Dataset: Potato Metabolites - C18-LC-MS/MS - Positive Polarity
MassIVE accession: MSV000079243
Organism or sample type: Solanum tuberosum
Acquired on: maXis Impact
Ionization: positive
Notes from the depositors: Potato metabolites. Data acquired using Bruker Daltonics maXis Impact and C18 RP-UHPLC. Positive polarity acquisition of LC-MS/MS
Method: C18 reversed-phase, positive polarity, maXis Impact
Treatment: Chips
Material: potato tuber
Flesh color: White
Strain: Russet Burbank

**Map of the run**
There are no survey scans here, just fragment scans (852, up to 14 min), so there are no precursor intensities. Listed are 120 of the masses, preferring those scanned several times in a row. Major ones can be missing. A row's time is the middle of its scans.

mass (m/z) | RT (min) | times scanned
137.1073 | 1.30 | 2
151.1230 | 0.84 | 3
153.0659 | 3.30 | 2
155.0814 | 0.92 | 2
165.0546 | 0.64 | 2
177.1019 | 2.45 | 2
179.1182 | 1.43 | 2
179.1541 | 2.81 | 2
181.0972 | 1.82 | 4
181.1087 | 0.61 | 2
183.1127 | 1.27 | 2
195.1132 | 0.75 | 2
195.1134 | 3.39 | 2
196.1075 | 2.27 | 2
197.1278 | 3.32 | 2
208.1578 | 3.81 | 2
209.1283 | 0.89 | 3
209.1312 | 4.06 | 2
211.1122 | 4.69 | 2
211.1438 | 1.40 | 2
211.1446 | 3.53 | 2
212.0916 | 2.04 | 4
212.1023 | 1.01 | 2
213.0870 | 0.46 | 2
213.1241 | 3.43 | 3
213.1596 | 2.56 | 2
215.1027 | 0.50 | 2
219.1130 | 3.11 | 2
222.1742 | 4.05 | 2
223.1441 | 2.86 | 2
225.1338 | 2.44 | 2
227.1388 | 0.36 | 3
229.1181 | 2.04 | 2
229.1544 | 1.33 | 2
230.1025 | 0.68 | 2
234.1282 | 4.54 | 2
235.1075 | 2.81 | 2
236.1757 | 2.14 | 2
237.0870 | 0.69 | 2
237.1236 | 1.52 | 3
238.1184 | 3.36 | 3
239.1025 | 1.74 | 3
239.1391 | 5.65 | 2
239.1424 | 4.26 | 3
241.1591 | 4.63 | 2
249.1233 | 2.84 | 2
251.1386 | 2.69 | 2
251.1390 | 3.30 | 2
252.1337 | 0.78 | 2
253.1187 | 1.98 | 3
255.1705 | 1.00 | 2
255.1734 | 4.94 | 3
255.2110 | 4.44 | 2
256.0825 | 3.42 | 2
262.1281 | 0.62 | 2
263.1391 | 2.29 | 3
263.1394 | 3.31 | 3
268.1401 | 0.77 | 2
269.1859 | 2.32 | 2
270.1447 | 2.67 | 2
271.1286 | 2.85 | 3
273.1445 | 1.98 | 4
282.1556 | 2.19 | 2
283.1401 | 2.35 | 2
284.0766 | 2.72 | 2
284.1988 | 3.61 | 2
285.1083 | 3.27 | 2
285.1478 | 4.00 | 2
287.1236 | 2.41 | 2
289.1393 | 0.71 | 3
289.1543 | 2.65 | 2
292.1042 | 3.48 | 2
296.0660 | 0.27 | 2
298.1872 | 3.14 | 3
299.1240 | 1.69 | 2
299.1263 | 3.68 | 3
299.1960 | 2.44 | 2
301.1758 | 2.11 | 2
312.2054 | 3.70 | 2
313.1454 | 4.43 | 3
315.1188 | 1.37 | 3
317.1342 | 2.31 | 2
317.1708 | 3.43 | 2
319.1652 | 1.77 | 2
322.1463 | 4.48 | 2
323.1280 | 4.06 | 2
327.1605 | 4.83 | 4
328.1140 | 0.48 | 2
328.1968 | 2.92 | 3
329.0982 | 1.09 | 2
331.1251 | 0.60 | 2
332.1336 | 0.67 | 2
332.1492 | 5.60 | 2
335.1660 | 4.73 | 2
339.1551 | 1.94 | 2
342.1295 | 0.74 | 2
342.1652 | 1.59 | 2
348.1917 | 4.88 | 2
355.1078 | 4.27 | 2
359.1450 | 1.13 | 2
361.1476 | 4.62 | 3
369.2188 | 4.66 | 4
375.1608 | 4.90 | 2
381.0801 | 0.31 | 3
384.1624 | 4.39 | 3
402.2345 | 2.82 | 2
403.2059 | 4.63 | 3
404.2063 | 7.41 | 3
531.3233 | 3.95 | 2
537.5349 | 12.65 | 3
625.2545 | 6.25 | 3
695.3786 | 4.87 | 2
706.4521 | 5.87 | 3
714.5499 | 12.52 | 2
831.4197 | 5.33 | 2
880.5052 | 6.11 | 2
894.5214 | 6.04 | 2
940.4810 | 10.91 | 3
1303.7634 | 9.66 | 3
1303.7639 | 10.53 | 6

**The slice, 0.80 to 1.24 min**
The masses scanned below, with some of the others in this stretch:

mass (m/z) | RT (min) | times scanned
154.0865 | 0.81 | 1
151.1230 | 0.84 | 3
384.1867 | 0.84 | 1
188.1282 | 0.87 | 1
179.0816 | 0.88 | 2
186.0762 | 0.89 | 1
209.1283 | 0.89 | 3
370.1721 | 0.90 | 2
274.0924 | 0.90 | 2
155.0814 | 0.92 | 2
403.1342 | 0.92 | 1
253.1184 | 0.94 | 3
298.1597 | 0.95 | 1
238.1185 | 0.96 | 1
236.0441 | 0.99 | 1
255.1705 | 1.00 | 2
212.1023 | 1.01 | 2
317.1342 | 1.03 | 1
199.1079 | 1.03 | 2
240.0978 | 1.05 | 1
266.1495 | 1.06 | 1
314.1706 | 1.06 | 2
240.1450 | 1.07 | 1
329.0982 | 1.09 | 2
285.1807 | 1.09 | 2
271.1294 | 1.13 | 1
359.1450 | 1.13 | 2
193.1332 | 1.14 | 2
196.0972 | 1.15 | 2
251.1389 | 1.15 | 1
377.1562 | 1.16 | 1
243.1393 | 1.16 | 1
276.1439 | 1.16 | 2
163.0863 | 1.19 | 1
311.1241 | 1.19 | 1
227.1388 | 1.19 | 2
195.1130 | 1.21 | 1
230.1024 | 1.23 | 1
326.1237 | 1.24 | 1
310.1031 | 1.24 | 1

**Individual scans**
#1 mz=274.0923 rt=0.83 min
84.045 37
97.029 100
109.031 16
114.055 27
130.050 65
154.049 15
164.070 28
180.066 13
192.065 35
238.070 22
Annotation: Likely formula C11H15NO7 ([M+H]+, ion C11H16NO7+). Estimated probability 0.72. Likely class: Carboxylic acids and derivatives.
Ranked candidates for C11H17NO8 [M+H-H2O]+: O=C(O)C1CCC(=O)N1CC1(O)OCC(O)C(O)C1O, p=0.08 | N-Fructosyl pyroglutamate, O=C(O)C1CCC(=O)N1CC1(O)OC(CO)C(O)C1O, p=0.07 | other, p=0.85
Assigned peaks: 238.070: C11H12NO5+ (loss of 2 H2O) | 192.065: C10H10NO3+ | 180.066: C9H10NO3+ (loss of C2H6O4) | 164.070: C9H10NO2+ | 154.049: C7H8NO3+ | 130.050: C5H8NO3+ | 114.055: C5H8NO2+ | 97.029: C5H5O2+ | 84.045: C4H6NO+

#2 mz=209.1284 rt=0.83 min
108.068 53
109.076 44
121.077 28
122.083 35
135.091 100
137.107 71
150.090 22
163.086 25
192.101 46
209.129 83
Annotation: The ion is C11H17N2O2+. Estimated probability 0.99.
Assigned peaks: 209.129: precursor | 192.101: C11H14NO2+ (loss of NH3) | 163.086: C9H11N2O+ (loss of C2H6O) | 150.090: C9H12NO+ (loss of C2H5NO) | 137.107: C8H13N2+ (loss of C3H4O2) | 122.083: C7H10N2+• | 121.077: C7H9N2+ (loss of C4H8O2) | 109.076: C6H9N2+ | 108.068: C6H8N2+•

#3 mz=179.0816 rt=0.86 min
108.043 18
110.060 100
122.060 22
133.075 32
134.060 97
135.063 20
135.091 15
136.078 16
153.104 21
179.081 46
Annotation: The ion is C9H11N2O2+. Estimated probability 1.00.
Assigned peaks: 179.081: precursor | 134.060: C8H8NO+ (loss of CH3NO) | 133.075: C8H9N2+ (loss of CH2O2) | 122.060: C7H8NO+ (loss of C2H3NO) | 110.060: C6H8NO+ (loss of C3H3NO)

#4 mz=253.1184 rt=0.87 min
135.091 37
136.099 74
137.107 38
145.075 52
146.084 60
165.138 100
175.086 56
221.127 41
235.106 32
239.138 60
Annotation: Best ion formula, uncertain: C12H17N2O4+. Estimated probability 0.52.
Assigned peaks: 235.106: C12H15N2O3+ (loss of H2O) | 175.086: C10H11N2O+ (loss of C2H6O3) | 165.138: C10H17N2+ (loss of C2O4) | 146.084: C9H10N2+• | 145.075: C9H9N2+ | 137.107: C8H13N2+ | 136.099: C8H12N2+•

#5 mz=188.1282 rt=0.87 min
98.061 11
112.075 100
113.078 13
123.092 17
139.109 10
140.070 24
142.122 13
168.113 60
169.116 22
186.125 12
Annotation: Likely formula C9H17NO3 ([M+H]+, ion C9H18NO3+). Estimated probability 0.97.
Assigned peaks: 142.122: C8H16NO+ (loss of CH2O2) | 140.070: C7H10NO2+ | 112.075: C6H10NO+ (loss of C3H8O2) | 98.061: C5H8NO+ (loss of C4H10O2)

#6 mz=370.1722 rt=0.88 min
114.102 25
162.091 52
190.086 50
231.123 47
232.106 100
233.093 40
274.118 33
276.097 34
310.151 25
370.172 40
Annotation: Neutral losses: C2H4O2 to 310.151. No confident formula. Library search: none.

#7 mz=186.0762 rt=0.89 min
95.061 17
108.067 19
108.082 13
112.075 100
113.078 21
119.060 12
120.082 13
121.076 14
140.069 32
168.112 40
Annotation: Likely formula C8H11NO4 ([M+H]+, ion C8H12NO4+).

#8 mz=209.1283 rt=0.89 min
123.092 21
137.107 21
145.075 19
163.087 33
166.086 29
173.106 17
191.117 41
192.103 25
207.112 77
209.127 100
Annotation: The ion is C11H17N2O2+. This scan alone may not settle the call. Estimated probability 0.95.
Assigned peaks: 209.127: precursor | 192.103: C11H14NO2+ (loss of NH3) | 191.117: C11H15N2O+ (loss of H2O) | 173.106: C11H13N2+ (loss of 2 H2O) | 166.086: C9H12NO2+ (loss of C2H5N) | 163.087: C9H11N2O+ (loss of C2H6O) | 145.075: C9H9N2+ | 137.107: C8H13N2+ (loss of C3H4O2) | 123.092: C7H11N2+ (loss of C4H6O2)

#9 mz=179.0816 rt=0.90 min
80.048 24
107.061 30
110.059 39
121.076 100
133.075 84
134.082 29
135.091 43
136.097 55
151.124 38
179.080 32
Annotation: The ion is C9H11N2O2+. Estimated probability 0.99.
Assigned peaks: 179.080: precursor | 133.075: C8H9N2+ (loss of CH2O2) | 121.076: C7H9N2+ (loss of C2H2O2) | 110.059: C6H8NO+ (loss of C3H3NO) | 107.061: C6H7N2+ (loss of C3H4O2) | 80.048: C5H6N+ (loss of C4H5NO2)

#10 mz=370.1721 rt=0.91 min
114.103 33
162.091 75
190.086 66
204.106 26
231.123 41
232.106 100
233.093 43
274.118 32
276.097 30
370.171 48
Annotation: No confident formula. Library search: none.

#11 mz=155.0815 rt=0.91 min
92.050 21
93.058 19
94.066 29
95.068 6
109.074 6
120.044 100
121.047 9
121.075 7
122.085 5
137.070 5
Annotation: Likely formula C7H10N2O2 ([M+H]+, ion C7H11N2O2+). Estimated probability 0.83.
Assigned peaks: 137.070: C7H9N2O+ (loss of H2O) | 120.044: C7H6NO+ (loss of H2O + NH3) | 94.066: C6H8N+ (loss of CH3NO2) | 93.058: C6H7N+• | 92.050: C6H6N+ (loss of CH5NO2)

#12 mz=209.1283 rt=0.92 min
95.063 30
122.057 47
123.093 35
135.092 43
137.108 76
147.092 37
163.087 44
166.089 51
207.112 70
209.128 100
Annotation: Best ion formula, uncertain: C11H17N2O2+.

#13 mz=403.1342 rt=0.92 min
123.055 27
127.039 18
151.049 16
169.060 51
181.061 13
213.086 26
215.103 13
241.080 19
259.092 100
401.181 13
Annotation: Neutral losses: C6H10O5 to 241.080. No confident formula. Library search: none.

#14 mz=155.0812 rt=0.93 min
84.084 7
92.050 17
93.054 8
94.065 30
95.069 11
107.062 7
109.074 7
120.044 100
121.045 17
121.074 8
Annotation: The ion is C7H11N2O2+. This scan alone may not settle the call. Estimated probability 0.97.
Assigned peaks: 120.044: C7H6NO+ (loss of H2O + NH3) | 94.065: C6H8N+ (loss of CH3NO2) | 92.050: C6H6N+ (loss of CH5NO2)

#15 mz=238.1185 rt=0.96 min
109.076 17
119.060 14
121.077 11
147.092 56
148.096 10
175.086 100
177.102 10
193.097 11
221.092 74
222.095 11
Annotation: Likely formula C11H15N3O3 ([M+H]+, ion C11H16N3O3+). This scan alone may not settle the call. Estimated probability 0.71.
Assigned peaks: 221.092: C11H13N2O3+ (loss of NH3) | 193.097: C10H13N2O2+ (loss of CH3NO) | 177.102: C10H13N2O+ (loss of CH3NO2) | 175.086: C10H11N2O+ (loss of CH5NO2) | 119.060: C7H7N2+ | 109.076: C6H9N2+

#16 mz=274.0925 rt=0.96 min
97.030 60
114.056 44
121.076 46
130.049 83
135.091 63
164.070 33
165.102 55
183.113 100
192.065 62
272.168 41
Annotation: The ion is C11H16NO7+. This scan alone may not settle the call.

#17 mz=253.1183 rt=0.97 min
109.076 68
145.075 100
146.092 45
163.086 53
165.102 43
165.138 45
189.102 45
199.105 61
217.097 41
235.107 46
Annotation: Likely formula C12H16N2O4 ([M+H]+, ion C12H17N2O4+). Estimated probability 0.82.
Ranked candidates for C12H16N2O4 [M+H]+: 3-ethyl-2,5-pyrazinedipropanoic acid, CCc1nc(CCC(=O)O)cnc1CCC(=O)O, p=0.13 | 1-(6-methyl-1H-benzimidazol-2-yl)butane-1,2,3,4-tetrol, Cc1ccc2nc(C(O)C(O)C(O)CO)[nH]c2c1, p=0.04 | Palythazine, OCC1Cc2nc3c(nc2CO1)CC(CO)OC3, p=0.03 | other, p=0.80
Assigned peaks: 235.107: C12H15N2O3+ (loss of H2O) | 217.097: C12H13N2O2+ (loss of 2 H2O) | 189.102: C11H13N2O+ (loss of CH2O2 + H2O) | 165.138: C10H17N2+ (loss of C2O4) | 165.102: C9H13N2O+ (loss of C3H4O3) | 163.086: C9H11N2O+ (loss of C3H6O3) | 145.075: C9H9N2+ | 109.076: C6H9N2+

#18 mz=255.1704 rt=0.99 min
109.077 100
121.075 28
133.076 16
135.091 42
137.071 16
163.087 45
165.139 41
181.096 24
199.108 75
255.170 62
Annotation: Neutral losses: C4H8 to 199.108. Fragments with one fitting formula: 165.139 C10H17N2+, 109.077 C6H9N2+. Tentative formulas, best first: C13H23N2O3+, score 0.42. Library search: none.

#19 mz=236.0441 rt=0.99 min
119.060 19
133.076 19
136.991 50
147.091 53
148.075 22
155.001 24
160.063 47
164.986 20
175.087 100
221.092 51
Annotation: No confident formula. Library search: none.

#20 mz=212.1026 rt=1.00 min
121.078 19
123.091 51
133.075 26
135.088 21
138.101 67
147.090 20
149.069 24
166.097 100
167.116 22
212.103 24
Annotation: Likely formula C9H13N3O3 ([M+H]+, ion C9H14N3O3+).

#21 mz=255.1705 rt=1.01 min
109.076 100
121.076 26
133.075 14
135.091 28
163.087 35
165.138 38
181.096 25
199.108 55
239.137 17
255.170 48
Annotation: Neutral losses: C4H8 to 199.108. Fragments with one fitting formula: 121.076 C7H9N2+, 109.076 C6H9N2+. Tentative formulas, best first: C13H23N2O3+, score 0.44. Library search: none.

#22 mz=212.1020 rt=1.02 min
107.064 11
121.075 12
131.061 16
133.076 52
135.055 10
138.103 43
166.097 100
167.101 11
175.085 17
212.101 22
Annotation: Likely formula C9H13N3O3 ([M+H]+, ion C9H14N3O3+). This scan alone may not settle the call. Estimated probability 0.79.
Assigned peaks: 212.101: precursor | 166.097: C8H12N3O+ (loss of CH2O2) | 138.103: C7H12N3+ (loss of C2H2O3) | 135.055: C7H7N2O+ (loss of C2H7NO2) | 133.076: C8H9N2+ (loss of CH5NO3) | 131.061: C8H7N2+ | 121.075: C7H9N2+ (loss of C2H5NO3)

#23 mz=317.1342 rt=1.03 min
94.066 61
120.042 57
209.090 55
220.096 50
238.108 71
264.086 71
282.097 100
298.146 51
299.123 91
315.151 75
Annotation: Neutral losses: H2O to 299.123, H2O + NH3 to 282.097. Fragments with one fitting formula: 94.066 C6H8N+. No confident formula. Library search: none.

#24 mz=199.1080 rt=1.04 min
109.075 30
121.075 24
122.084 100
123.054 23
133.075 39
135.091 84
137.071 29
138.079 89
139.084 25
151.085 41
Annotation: Likely formula C9H14N2O3 ([M+H]+, ion C9H15N2O3+). Estimated probability 0.98.
Assigned peaks: 151.085: C8H11N2O+ (loss of CH4O2) | 138.079: C7H10N2O+• | 137.071: C7H9N2O+ (loss of C2H6O2) | 133.075: C8H9N2+ | 122.084: C7H10N2+• | 121.075: C7H9N2+ (loss of C2H6O3) | 109.075: C6H9N2+ (loss of C3H6O3)

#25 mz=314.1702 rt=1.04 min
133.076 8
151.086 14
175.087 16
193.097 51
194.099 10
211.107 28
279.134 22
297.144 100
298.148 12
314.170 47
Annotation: Likely formula C14H20N2O5 ([M+NH4]+, ion C14H24N3O5+). Estimated probability 0.84.
Assigned peaks: 314.170: precursor | 297.144: C14H21N2O5+ (loss of NH3) | 279.134: C14H19N2O4+ (loss of H2O + NH3) | 211.107: C10H15N2O3+ | 193.097: C10H13N2O2+ | 151.086: C8H11N2O+ | 133.076: C8H9N2+

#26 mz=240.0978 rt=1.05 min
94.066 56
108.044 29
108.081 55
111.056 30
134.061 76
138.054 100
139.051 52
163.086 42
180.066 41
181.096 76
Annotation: Best ion formula, uncertain: C10H14N3O4+. Estimated probability 0.57.
Ranked candidates for C10H13N3O4 [M+H]+: NC(Cn1c2c(c(=O)[nH]c1=O)CCC2)C(=O)O, p=0.18 | other, p=0.82
Assigned peaks: 181.096: C9H13N2O2+ (loss of CHNO2) | 180.066: C9H10NO3+ (loss of CH4N2O) | 163.086: C9H11N2O+ (loss of CH3NO3) | 139.051: C6H7N2O2+ | 138.054: C7H8NO2+ | 134.061: C8H8NO+ | 111.056: C5H7N2O+ | 108.081: C7H10N+ | 108.044: C6H6NO+ | 94.066: C6H8N+

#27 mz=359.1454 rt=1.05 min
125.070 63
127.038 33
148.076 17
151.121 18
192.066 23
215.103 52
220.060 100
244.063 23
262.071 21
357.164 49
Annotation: No confident formula. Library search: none.

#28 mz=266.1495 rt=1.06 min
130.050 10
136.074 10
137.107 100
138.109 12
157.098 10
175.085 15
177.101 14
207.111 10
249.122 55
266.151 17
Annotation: Likely formula C13H19N3O3 ([M+H]+, ion C13H20N3O3+). Estimated probability 0.92. Likely class: Carboxylic acids and derivatives.
Assigned peaks: 266.151: precursor | 249.122: C13H17N2O3+ (loss of NH3) | 177.101: C10H13N2O+ (loss of C3H7NO2) | 157.098: C7H13N2O2+ | 137.107: C8H13N2+ | 130.050: C5H8NO3+

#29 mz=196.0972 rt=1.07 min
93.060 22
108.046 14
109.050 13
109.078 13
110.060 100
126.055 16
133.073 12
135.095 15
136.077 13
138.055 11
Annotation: Likely formula C10H13NO3 ([M+H]+, ion C10H14NO3+). Estimated probability 0.83.
Ranked candidates for C10H13NO3 [M+H]+: N-[4-(2-hydroxyethoxy)phenyl]acetamide, CC(=O)Nc1ccc(OCCO)cc1, p=0.37 | Luteoethanone B, COC1=CC(C(C)=O)=CN(C)C12CO2, p=0.04 | other, p=0.59
Assigned peaks: 138.055: C7H8NO2+ (loss of C3H6O) | 136.077: C8H10NO+ (loss of C2H4O2) | 126.055: C6H8NO2+ (loss of C4H6O) | 110.060: C6H8NO+ (loss of C4H6O2)

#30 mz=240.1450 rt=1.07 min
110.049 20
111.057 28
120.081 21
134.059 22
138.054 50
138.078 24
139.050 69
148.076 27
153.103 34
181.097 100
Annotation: Fragments with one fitting formula: 153.103 C8H13N2O+, 120.081 C8H10N+. Commonly read as 120.081 (phenylalanine immonium), though other structures fit. No confident formula. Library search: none.

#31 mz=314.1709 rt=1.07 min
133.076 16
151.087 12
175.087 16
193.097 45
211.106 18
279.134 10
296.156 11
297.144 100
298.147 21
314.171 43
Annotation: Likely formula C14H20N2O5 ([M+NH4]+, ion C14H24N3O5+). Estimated probability 0.81.
Assigned peaks: 314.171: precursor | 297.144: C14H21N2O5+ (loss of NH3) | 279.134: C14H19N2O4+ (loss of H2O + NH3) | 211.106: C10H15N2O3+ | 193.097: C10H13N2O2+ | 151.087: C8H11N2O+ | 133.076: C8H9N2+

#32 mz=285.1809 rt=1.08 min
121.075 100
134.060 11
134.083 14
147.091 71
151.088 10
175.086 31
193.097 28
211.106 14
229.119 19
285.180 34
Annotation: Best ion formula, uncertain: C14H25N2O4+. Estimated probability 0.56.
Assigned peaks: 285.180: precursor | 229.119: C10H17N2O4+ (loss of C4H8) | 211.106: C10H15N2O3+ (loss of C4H10O) | 134.083: C8H10N2+• | 134.060: C8H8NO+ | 121.075: C7H9N2+

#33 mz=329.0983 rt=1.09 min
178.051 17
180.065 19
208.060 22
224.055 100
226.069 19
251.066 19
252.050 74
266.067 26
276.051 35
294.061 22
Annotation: Likely formula C13H16N2O8 ([M+H]+, ion C13H17N2O8+). Estimated probability 0.87.
Assigned peaks: 294.061: C13H12NO7+ (loss of H2O + NH3) | 276.051: C13H10NO6+ (loss of 2 H2O + NH3) | 266.067: C12H12NO6+ (loss of CH5NO2) | 252.050: C11H10NO6+ (loss of C2H7NO2) | 251.066: C11H11N2O5+ (loss of C2H6O3) | 224.055: C10H10NO5+ | 208.060: C10H10NO4+ | 180.065: C9H10NO3+ | 178.051: C9H8NO3+

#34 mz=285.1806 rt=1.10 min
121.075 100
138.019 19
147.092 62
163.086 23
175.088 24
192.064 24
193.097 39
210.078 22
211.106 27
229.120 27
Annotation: Best ion formula, uncertain: C14H25N2O4+. Estimated probability 0.56.
Assigned peaks: 229.120: C10H17N2O4+ (loss of C4H8) | 211.106: C10H15N2O3+ (loss of C4H10O) | 138.019: C6H4NO3+ | 121.075: C7H9N2+

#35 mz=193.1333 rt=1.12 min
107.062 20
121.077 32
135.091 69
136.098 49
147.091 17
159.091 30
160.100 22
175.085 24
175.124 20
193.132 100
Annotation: Likely formula C11H16N2O ([M+H]+, ion C11H17N2O+). Estimated probability 0.83.
Assigned peaks: 193.132: precursor | 175.124: C11H15N2+ (loss of H2O) | 160.100: C10H12N2+• | 159.091: C10H11N2+ | 136.098: C8H12N2+• | 121.077: C7H9N2+ (loss of C4H8O) | 107.062: C6H7N2+ (loss of C5H10O)

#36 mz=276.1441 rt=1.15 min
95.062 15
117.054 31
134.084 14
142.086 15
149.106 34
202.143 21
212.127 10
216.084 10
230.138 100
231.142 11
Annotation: Best ion formula, uncertain: C12H22NO6+. Estimated probability 0.54.
Assigned peaks: 230.138: C11H20NO4+ (loss of CH2O2) | 212.127: C11H18NO3+ (loss of CH2O2 + H2O) | 202.143: C10H20NO3+ (loss of C2H2O3) | 142.086: C7H12NO2+ | 117.054: C5H9O3+

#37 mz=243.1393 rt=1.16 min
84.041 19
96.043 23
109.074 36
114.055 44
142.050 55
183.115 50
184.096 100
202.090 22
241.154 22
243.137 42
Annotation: No confident formula. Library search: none.

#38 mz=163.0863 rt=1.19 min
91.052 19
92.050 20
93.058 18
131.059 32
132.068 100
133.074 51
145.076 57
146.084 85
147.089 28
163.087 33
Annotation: Likely formula C9H10N2O ([M+H]+, ion C9H11N2O+). Estimated probability 0.97.
Ranked candidates for C9H10N2O [M+H]+: Cc1ncc2cccn2c1CO (in silico), p=0.13 | (3-methyl-2H-pyrrolo[2,3-b]pyridin-5-yl)methanol, CC1=c2cc(CO)cnc2=NC1, p=0.04 | other, p=0.83
Assigned peaks: 163.087: precursor | 146.084: C9H10N2+• | 145.076: C9H9N2+ (loss of H2O) | 132.068: C8H8N2+• | 93.058: C6H7N+• | 92.050: C6H6N+ (loss of C3H5NO)

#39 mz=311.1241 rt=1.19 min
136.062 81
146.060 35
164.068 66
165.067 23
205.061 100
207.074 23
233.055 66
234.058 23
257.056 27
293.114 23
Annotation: Likely Glutamyltyrosine, NC(CCC(=O)NC(Cc1ccc(O)cc1)C(=O)O)C(=O)O (C14H18N2O6, [M+H]+). Estimated probability 0.81. Likely class: Carboxylic acids and derivatives. This scan alone may not settle the call.
Ranked candidates for C14H18N2O6 [M+H]+: Glutamyltyrosine, NC(CCC(=O)NC(Cc1ccc(O)cc1)C(=O)O)C(=O)O, p=0.81 | other, p=0.19
Assigned peaks: 293.114: C14H17N2O5+ (loss of H2O) | 233.055: C11H9N2O4+ | 205.061: C10H9N2O3+ | 146.060: C9H8NO+ | 136.062: C4H10NO4+

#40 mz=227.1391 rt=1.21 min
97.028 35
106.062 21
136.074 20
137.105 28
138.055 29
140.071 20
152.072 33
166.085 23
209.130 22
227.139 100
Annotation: Likely formula C11H18N2O3 ([M+H]+, ion C11H19N2O3+).

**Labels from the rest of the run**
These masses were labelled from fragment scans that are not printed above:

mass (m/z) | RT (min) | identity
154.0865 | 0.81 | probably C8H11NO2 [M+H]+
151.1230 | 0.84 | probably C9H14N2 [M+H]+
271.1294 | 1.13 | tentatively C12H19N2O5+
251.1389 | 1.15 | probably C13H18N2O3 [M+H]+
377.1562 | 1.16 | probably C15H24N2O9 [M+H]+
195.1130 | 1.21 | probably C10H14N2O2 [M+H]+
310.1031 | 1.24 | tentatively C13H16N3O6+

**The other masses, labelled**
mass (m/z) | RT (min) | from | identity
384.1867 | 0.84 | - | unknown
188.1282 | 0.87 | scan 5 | probably C9H17NO3 [M+H]+
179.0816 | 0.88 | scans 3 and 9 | C9H11N2O2+
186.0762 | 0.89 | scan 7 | probably C8H11NO4 [M+H]+
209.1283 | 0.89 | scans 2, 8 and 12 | C11H17N2O2+
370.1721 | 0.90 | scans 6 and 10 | unknown
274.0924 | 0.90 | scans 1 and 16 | probably C11H15NO7 [M+H]+
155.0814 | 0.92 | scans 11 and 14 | probably C7H10N2O2 [M+H]+
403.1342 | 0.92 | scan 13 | unknown
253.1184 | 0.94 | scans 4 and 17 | probably C12H16N2O4 [M+H]+
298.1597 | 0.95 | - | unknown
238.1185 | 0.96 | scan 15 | probably C11H15N3O3 [M+H]+
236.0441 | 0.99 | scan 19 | unknown
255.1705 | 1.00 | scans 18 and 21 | unknown
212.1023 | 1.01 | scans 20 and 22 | probably C9H13N3O3 [M+H]+
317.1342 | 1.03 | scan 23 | unknown
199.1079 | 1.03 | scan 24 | probably C9H14N2O3 [M+H]+
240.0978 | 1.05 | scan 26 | tentatively C10H14N3O4+
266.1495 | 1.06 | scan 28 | probably C13H19N3O3 [M+H]+
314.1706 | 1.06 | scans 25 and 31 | probably C14H20N2O5 [M+NH4]+
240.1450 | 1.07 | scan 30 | unknown
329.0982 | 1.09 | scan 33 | probably C13H16N2O8 [M+H]+
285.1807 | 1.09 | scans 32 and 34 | tentatively C14H25N2O4+
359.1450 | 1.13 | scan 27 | unknown
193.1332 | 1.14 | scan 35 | probably C11H16N2O [M+H]+
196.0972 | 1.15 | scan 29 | probably C10H13NO3 [M+H]+
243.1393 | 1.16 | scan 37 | unknown
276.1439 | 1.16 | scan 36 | tentatively C12H22NO6+
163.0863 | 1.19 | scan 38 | probably C9H10N2O [M+H]+
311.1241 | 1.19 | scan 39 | likely Glutamyltyrosine, C14H18N2O6 [M+H]+
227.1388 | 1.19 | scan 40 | probably C11H18N2O3 [M+H]+
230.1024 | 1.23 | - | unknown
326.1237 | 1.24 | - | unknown